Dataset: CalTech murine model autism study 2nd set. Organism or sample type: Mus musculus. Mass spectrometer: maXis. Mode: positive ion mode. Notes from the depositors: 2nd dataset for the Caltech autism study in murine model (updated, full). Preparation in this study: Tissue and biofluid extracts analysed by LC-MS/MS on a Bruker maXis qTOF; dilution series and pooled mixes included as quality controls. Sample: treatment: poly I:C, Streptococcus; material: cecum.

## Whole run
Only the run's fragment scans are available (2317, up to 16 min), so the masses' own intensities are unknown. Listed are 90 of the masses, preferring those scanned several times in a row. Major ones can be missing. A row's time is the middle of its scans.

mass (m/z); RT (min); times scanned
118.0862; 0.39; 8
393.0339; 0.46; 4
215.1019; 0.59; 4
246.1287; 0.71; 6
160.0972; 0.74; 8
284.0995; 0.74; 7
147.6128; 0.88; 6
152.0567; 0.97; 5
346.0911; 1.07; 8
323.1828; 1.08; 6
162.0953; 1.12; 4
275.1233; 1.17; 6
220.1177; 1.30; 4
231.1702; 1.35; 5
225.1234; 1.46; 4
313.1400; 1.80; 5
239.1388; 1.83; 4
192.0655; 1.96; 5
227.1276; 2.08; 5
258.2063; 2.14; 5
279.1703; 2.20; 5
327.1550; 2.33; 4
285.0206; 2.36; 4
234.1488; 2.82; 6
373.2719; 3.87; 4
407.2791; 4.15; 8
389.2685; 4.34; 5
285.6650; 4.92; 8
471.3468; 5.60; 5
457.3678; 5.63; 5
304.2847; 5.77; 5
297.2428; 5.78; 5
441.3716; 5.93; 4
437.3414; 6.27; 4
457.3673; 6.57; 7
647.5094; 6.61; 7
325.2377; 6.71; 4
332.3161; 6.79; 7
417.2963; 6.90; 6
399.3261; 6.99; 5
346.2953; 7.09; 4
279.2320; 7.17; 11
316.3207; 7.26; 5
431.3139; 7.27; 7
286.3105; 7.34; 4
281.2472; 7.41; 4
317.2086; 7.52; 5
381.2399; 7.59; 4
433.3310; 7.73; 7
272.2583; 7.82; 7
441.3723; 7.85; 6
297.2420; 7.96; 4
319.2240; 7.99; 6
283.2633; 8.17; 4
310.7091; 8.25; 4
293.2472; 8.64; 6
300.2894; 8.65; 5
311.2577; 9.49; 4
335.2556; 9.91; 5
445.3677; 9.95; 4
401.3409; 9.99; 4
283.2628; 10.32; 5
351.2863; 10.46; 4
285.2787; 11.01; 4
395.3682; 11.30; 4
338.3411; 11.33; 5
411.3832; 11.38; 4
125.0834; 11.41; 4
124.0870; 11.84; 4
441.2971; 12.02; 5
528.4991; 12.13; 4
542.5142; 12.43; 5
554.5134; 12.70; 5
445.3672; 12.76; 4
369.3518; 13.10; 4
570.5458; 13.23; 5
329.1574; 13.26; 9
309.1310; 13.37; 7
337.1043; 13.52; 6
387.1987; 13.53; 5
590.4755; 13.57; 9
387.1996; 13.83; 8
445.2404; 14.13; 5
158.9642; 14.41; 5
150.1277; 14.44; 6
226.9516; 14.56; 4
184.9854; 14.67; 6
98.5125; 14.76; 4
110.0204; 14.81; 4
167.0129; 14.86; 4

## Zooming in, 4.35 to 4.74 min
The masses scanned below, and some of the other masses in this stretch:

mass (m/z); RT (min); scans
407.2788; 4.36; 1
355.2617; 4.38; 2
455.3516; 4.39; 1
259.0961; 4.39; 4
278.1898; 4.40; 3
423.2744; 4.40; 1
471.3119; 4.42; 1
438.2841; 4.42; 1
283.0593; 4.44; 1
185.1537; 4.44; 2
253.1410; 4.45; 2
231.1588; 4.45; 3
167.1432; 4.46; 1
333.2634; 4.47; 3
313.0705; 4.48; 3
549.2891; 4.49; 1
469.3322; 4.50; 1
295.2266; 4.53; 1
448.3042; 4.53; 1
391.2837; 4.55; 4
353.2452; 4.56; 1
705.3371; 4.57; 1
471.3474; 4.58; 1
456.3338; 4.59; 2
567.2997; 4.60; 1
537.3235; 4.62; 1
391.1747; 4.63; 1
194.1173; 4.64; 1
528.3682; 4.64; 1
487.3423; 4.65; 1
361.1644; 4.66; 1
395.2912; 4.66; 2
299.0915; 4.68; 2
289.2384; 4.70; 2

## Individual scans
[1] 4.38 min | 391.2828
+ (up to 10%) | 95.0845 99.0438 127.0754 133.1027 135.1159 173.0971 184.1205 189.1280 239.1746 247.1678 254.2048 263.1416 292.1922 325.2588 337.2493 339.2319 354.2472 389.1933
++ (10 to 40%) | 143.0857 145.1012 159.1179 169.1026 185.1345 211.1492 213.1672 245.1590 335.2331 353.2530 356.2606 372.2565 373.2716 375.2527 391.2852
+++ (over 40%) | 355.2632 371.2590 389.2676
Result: Ion formula C24H39O4+; adduct and structure open.

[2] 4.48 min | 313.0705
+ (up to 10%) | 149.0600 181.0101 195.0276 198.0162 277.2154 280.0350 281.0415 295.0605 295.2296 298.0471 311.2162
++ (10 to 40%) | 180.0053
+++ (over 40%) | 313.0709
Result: Likely formula C17H12O6 ([M+H]+, ion C17H13O6+). Estimated probability 0.99.
Chance of each structure for C17H12O6 [M+H]+: Betavulgarin, COc1c2c(cc3occ(-c4ccccc4O)c(=O)c13)OCO2: 0.49; not listed: 0.51
Annotated peaks: 149.0600 C9H9O2+; 195.0276 C9H7O5+; 198.0162 C8H6O6+•; 295.0605 C17H11O5+; 298.0471 C16H10O6+•; 313.0709 C17H13O6+ precursor

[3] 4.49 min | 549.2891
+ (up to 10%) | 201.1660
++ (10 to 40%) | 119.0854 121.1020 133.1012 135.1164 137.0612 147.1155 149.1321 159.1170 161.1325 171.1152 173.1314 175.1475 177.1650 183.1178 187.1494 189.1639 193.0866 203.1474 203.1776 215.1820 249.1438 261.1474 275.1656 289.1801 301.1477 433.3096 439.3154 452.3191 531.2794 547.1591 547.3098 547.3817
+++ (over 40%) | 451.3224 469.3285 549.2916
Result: Best ion formula, uncertain: C30H45O7S+. Estimated probability 0.60.
Annotated peaks: 119.0854 C9H11+; 121.1020 C9H13+; 133.1012 C10H13+; 135.1164 C10H15+; 147.1155 C11H15+; 149.1321 C11H17+; 159.1170 C12H15+; 161.1325 C12H17+; 173.1314 C13H17+; 175.1475 C13H19+; 177.1650 C13H21+; 183.1178 C14H15+; 187.1494 C14H19+; 189.1639 C14H21+; 193.0866 C11H13O3+; 201.1660 C12H25S+; 203.1474 C11H23OS+; 215.1820 C13H27S+; 261.1474 C16H21O3+; 289.1801 C18H25O3+; 301.1477 C15H25O4S+; 451.3224 C30H43O3+; 469.3285 C30H45O4+; 531.2794 C30H43O6S+; 549.2916 C30H45O7S+ precursor

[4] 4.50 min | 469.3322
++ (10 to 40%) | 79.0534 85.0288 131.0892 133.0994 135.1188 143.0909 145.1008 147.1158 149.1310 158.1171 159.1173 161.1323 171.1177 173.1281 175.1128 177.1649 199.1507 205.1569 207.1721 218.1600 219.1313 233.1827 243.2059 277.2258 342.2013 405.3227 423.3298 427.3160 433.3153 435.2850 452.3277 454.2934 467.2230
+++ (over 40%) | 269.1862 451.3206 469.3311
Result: Ion formula C30H45O4+; adduct and structure open.

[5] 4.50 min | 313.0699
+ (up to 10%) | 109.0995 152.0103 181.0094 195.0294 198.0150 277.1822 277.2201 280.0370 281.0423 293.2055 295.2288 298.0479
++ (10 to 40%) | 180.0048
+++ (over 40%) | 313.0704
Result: Likely formula C17H12O6 ([M+H]+, ion C17H13O6+). Estimated probability 0.96.
Chance of each structure for C17H12O6 [M+H]+: Betavulgarin, COc1c2c(cc3occ(-c4ccccc4O)c(=O)c13)OCO2: 0.49; not listed: 0.51
Annotated peaks: 195.0294 C9H7O5+; 198.0150 C8H6O6+•; 298.0479 C16H10O6+•; 313.0704 C17H13O6+ precursor

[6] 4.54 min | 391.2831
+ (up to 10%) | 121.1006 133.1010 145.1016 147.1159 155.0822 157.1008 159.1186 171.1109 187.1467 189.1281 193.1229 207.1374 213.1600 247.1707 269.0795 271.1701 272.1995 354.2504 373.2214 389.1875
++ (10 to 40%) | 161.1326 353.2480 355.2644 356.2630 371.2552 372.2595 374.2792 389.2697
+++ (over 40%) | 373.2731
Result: Ion formula C24H39O4+; adduct and structure open. Estimated probability 1.00. Class: Steroids and steroid derivatives.
Annotated peaks: 121.1006 C9H13+; 133.1010 C10H13+; 145.1016 C11H13+; 147.1159 C11H15+; 157.1008 C12H13+; 161.1326 C12H17+; 187.1467 C14H19+; 189.1281 C13H17O+; 193.1229 C12H17O2+; 207.1374 C13H19O2+; 247.1707 C16H23O2+; 355.2644 C24H35O2+; 373.2731 C24H37O3+

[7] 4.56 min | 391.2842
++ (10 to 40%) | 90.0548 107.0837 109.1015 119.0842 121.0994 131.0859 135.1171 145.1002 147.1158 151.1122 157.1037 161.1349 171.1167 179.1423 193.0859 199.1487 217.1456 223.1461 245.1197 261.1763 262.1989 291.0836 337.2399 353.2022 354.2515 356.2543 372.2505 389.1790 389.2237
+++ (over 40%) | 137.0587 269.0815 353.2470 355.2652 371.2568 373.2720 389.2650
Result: Ion formula C24H39O4+; adduct and structure open.

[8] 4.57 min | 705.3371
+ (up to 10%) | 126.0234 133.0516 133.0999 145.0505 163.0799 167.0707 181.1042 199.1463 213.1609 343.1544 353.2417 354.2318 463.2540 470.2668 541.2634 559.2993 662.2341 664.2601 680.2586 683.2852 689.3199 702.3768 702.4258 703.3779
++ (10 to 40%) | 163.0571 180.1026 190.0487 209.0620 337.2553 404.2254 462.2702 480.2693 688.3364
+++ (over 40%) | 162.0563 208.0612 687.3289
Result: Best formula C40H46F2N2O7 as [M+H]+; not identified further.
Annotated peaks: 133.0999 C10H13+; 145.0505 C6H9O4+; 162.0563 C6H9FNO3+; 190.0487 C10H8NO3+; 213.1609 C11H21N2O2+; 687.3289 C40H45F2N2O6+; 688.3364 C40H46F2N2O6+•

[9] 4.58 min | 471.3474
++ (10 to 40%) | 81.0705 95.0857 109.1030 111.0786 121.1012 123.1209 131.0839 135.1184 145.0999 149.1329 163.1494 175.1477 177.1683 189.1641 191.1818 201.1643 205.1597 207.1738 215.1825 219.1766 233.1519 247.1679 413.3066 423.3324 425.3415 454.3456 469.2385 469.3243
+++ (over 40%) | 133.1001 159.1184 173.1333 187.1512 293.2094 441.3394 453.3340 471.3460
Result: Ion formula C30H47O4+; adduct and structure open. Estimated probability 1.00.
Annotated peaks: 81.0705 C6H9+; 95.0857 C7H11+; 121.1012 C9H13+; 133.1001 C10H13+; 145.0999 C11H13+; 149.1329 C11H17+; 163.1494 C12H19+; 173.1333 C13H17+; 175.1477 C13H19+; 189.1641 C14H21+; 201.1643 C15H21+; 205.1597 C14H21O+; 207.1738 C14H23O+; 233.1519 C15H21O2+; 247.1679 C16H23O2+; 293.2094 C18H29O3+; 413.3066 C27H41O3+; 425.3415 C29H45O2+; 441.3394 C29H45O3+; 453.3340 C30H45O3+; 454.3456 C30H46O3+•; 471.3460 C30H47O4+ precursor

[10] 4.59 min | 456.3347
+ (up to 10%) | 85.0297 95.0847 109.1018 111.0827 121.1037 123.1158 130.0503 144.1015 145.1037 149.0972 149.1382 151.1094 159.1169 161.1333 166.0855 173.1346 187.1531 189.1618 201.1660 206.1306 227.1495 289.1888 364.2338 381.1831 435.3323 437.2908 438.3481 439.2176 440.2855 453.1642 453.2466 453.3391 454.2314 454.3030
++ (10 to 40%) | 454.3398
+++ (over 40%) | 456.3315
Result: Fragments are those of a acylcarnitine. Mass fits CAR 18:2;O2, C25H45NO6, as [M+H]+.
Annotated peaks: 95.0847 C7H11+; 109.1018 C8H13+; 123.1158 C9H15+; 130.0503 C5H8NO3+; 144.1015 C7H14NO2+; 149.0972 C10H13O+; 159.1169 C12H15+; 161.1333 C12H17+; 166.0855 C9H12NO2+; 206.1306 C13H18O2+•; 456.3315 C25H46NO6+ precursor

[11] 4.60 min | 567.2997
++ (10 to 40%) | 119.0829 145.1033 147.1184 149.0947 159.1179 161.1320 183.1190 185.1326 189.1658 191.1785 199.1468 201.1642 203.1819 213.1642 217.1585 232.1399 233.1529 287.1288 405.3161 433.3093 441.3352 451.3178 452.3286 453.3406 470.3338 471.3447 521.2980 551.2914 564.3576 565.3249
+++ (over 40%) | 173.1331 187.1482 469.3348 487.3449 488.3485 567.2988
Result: Best ion formula, uncertain: C30H47O8S+. Estimated probability 0.63.
Annotated peaks: 145.1033 C8H17S+; 159.1179 C12H15+; 161.1320 C12H17+; 173.1331 C13H17+; 183.1190 C11H19S+; 185.1326 C14H17+; 187.1482 C14H19+; 189.1658 C11H25S+; 191.1785 C14H23+; 199.1468 C15H19+; 201.1642 C15H21+; 203.1819 C12H27S+; 213.1642 C16H21+; 217.1585 C15H21O+; 233.1529 C15H21O2+; 287.1288 C17H19O4+; 441.3352 C29H45O3+; 469.3348 C30H45O4+; 471.3447 C30H47O4+; 487.3449 C30H47O5+; 567.2988 C30H47O8S+ precursor

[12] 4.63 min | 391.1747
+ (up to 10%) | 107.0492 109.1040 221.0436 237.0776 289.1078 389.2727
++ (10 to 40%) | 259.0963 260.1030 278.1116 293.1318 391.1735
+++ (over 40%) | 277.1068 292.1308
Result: Best ion formula, uncertain: C21H27O7+. Estimated probability 0.64.
Annotated peaks: 107.0492 C7H7O+; 221.0436 C11H9O5+; 259.0963 C15H15O4+; 260.1030 C15H16O4+•; 277.1068 C15H17O5+; 289.1078 C16H17O5+; 292.1308 C16H20O5+•; 391.1735 C21H27O7+ precursor

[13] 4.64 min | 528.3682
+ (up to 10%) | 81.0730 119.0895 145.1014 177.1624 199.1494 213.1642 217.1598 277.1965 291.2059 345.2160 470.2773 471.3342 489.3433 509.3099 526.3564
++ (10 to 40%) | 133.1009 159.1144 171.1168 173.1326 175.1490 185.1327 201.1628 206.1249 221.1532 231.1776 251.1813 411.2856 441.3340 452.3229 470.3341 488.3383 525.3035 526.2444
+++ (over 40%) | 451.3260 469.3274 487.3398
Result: Best ion formula, uncertain: C32H50NO5+. Estimated probability 0.56.
Annotated peaks: 133.1009 C10H13+; 145.1014 C11H13+; 171.1168 C13H15+; 173.1326 C13H17+; 175.1490 C13H19+; 177.1624 C13H21+; 185.1327 C14H17+; 199.1494 C15H19+; 201.1628 C15H21+; 213.1642 C16H21+; 217.1598 C15H21O+; 221.1532 C14H21O2+; 251.1813 C19H23+; 277.1965 C21H25+; 441.3340 C29H45O3+; 451.3260 C26H45NO5+•; 487.3398 C30H47O5+; 488.3383 C29H46NO5+

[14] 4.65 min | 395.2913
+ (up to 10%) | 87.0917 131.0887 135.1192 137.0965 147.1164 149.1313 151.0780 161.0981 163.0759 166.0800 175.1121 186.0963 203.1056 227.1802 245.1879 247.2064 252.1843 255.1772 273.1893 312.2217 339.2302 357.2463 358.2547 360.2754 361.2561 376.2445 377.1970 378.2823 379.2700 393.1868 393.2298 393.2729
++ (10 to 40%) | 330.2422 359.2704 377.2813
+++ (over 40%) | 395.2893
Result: Best ion formula, uncertain: C22H39N2O4+. Estimated probability 0.82.
Annotated peaks: 87.0917 C4H11N2+; 137.0965 C9H13O+; 147.1164 C11H15+; 149.1313 C11H17+; 163.0759 C10H11O2+; 175.1121 C12H15O+; 203.1056 C13H15O2+; 247.2064 C17H27O+; 330.2422 C21H32NO2+; 339.2302 C18H31N2O4+; 359.2704 C22H35N2O2+; 377.2813 C22H37N2O3+; 395.2893 C22H39N2O4+ precursor

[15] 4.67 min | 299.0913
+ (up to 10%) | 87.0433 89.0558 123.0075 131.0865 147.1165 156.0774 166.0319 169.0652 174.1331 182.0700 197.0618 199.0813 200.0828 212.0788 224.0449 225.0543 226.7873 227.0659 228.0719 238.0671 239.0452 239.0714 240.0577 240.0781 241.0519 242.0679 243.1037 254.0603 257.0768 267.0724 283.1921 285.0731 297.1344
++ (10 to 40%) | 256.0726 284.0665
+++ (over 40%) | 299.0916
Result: Ion formula C17H15O5+; adduct and structure open. A better scan would help confirm this. Estimated probability 0.97.
Annotated peaks: 87.0433 C4H7O2+; 131.0865 C10H11+; 169.0652 C12H9O+; 225.0543 C14H9O3+; 239.0714 C15H11O3+; 256.0726 C15H12O4+•; 284.0665 C16H12O5+•; 299.0916 C17H15O5+ precursor

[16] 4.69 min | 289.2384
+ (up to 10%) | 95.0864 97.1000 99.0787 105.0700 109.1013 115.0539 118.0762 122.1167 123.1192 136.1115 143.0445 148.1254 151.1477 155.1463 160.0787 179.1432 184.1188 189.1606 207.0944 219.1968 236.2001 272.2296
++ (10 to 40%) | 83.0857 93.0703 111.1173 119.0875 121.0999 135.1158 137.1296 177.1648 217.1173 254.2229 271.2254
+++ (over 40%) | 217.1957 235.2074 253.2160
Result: Best ion formula, uncertain: C16H33O4+. Estimated probability 0.84.
Annotated peaks: 83.0857 C6H11+; 93.0703 C7H9+; 95.0864 C7H11+; 97.1000 C7H13+; 105.0700 C8H9+; 109.1013 C8H13+; 111.1173 C8H15+; 135.1158 C10H15+; 151.1477 C11H19+; 177.1648 C13H21+; 217.1957 C16H25+; 219.1968 C12H27O3+; 235.2074 C16H27O+; 253.2160 C16H29O2+; 271.2254 C16H31O3+

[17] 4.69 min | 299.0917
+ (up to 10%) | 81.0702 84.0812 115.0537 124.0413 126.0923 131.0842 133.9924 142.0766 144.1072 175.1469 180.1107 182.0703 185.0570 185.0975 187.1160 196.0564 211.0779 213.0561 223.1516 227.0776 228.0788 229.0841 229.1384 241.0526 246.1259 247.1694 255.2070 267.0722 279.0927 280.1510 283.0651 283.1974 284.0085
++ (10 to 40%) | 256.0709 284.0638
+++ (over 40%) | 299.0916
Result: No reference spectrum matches. No confident formula. Fragments with one fitting formula: 126.0923 C7H12NO+, 84.0812 C5H10N+, 81.0702 C6H9+.

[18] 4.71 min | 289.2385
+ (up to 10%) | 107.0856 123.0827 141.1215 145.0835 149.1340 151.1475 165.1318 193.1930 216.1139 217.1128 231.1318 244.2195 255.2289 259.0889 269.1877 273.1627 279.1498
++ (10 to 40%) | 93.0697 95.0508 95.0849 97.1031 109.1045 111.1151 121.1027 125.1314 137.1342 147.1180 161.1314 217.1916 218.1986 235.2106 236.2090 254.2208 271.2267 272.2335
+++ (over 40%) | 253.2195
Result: Best ion formula, uncertain: C16H33O4+.

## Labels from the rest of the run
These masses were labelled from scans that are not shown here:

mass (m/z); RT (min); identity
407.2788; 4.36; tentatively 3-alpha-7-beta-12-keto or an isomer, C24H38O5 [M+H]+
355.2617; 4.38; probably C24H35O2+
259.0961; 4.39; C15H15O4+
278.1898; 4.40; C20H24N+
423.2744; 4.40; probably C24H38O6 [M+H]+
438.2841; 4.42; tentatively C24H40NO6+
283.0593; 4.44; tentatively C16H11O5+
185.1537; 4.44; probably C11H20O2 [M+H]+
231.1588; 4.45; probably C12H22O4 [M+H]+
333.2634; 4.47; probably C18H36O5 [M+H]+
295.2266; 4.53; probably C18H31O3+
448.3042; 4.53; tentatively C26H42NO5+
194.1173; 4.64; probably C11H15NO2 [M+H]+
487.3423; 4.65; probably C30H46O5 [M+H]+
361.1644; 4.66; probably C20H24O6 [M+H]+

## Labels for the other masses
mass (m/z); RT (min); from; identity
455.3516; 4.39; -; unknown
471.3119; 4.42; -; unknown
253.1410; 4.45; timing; probably [M+Na]+ of the molecule that gives 231.1588 (C12H22O4)
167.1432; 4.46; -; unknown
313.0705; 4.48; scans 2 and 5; probably C17H12O6 [M+H]+
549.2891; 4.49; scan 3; tentatively C30H45O7S+
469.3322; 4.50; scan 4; probably C30H45O4+
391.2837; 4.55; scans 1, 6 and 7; probably C24H39O4+
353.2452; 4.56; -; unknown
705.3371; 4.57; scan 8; probably C40H46F2N2O7 [M+H]+
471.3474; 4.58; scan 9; C30H47O4+
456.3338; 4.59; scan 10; CAR 18:2;O2, C25H45NO6 [M+H]+
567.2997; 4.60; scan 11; tentatively C30H47O8S+
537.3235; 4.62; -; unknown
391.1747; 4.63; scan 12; tentatively C21H27O7+
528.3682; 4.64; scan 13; tentatively C32H50NO5+
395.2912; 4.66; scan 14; tentatively C22H39N2O4+
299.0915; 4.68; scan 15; probably C17H15O5+
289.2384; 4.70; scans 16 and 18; tentatively C16H33O4+

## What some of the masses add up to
- At 4.45 min, 2 masses probably come from one molecule, C12H22O4: 231.1588 [M+H]+ and 253.1410 [M+Na]+.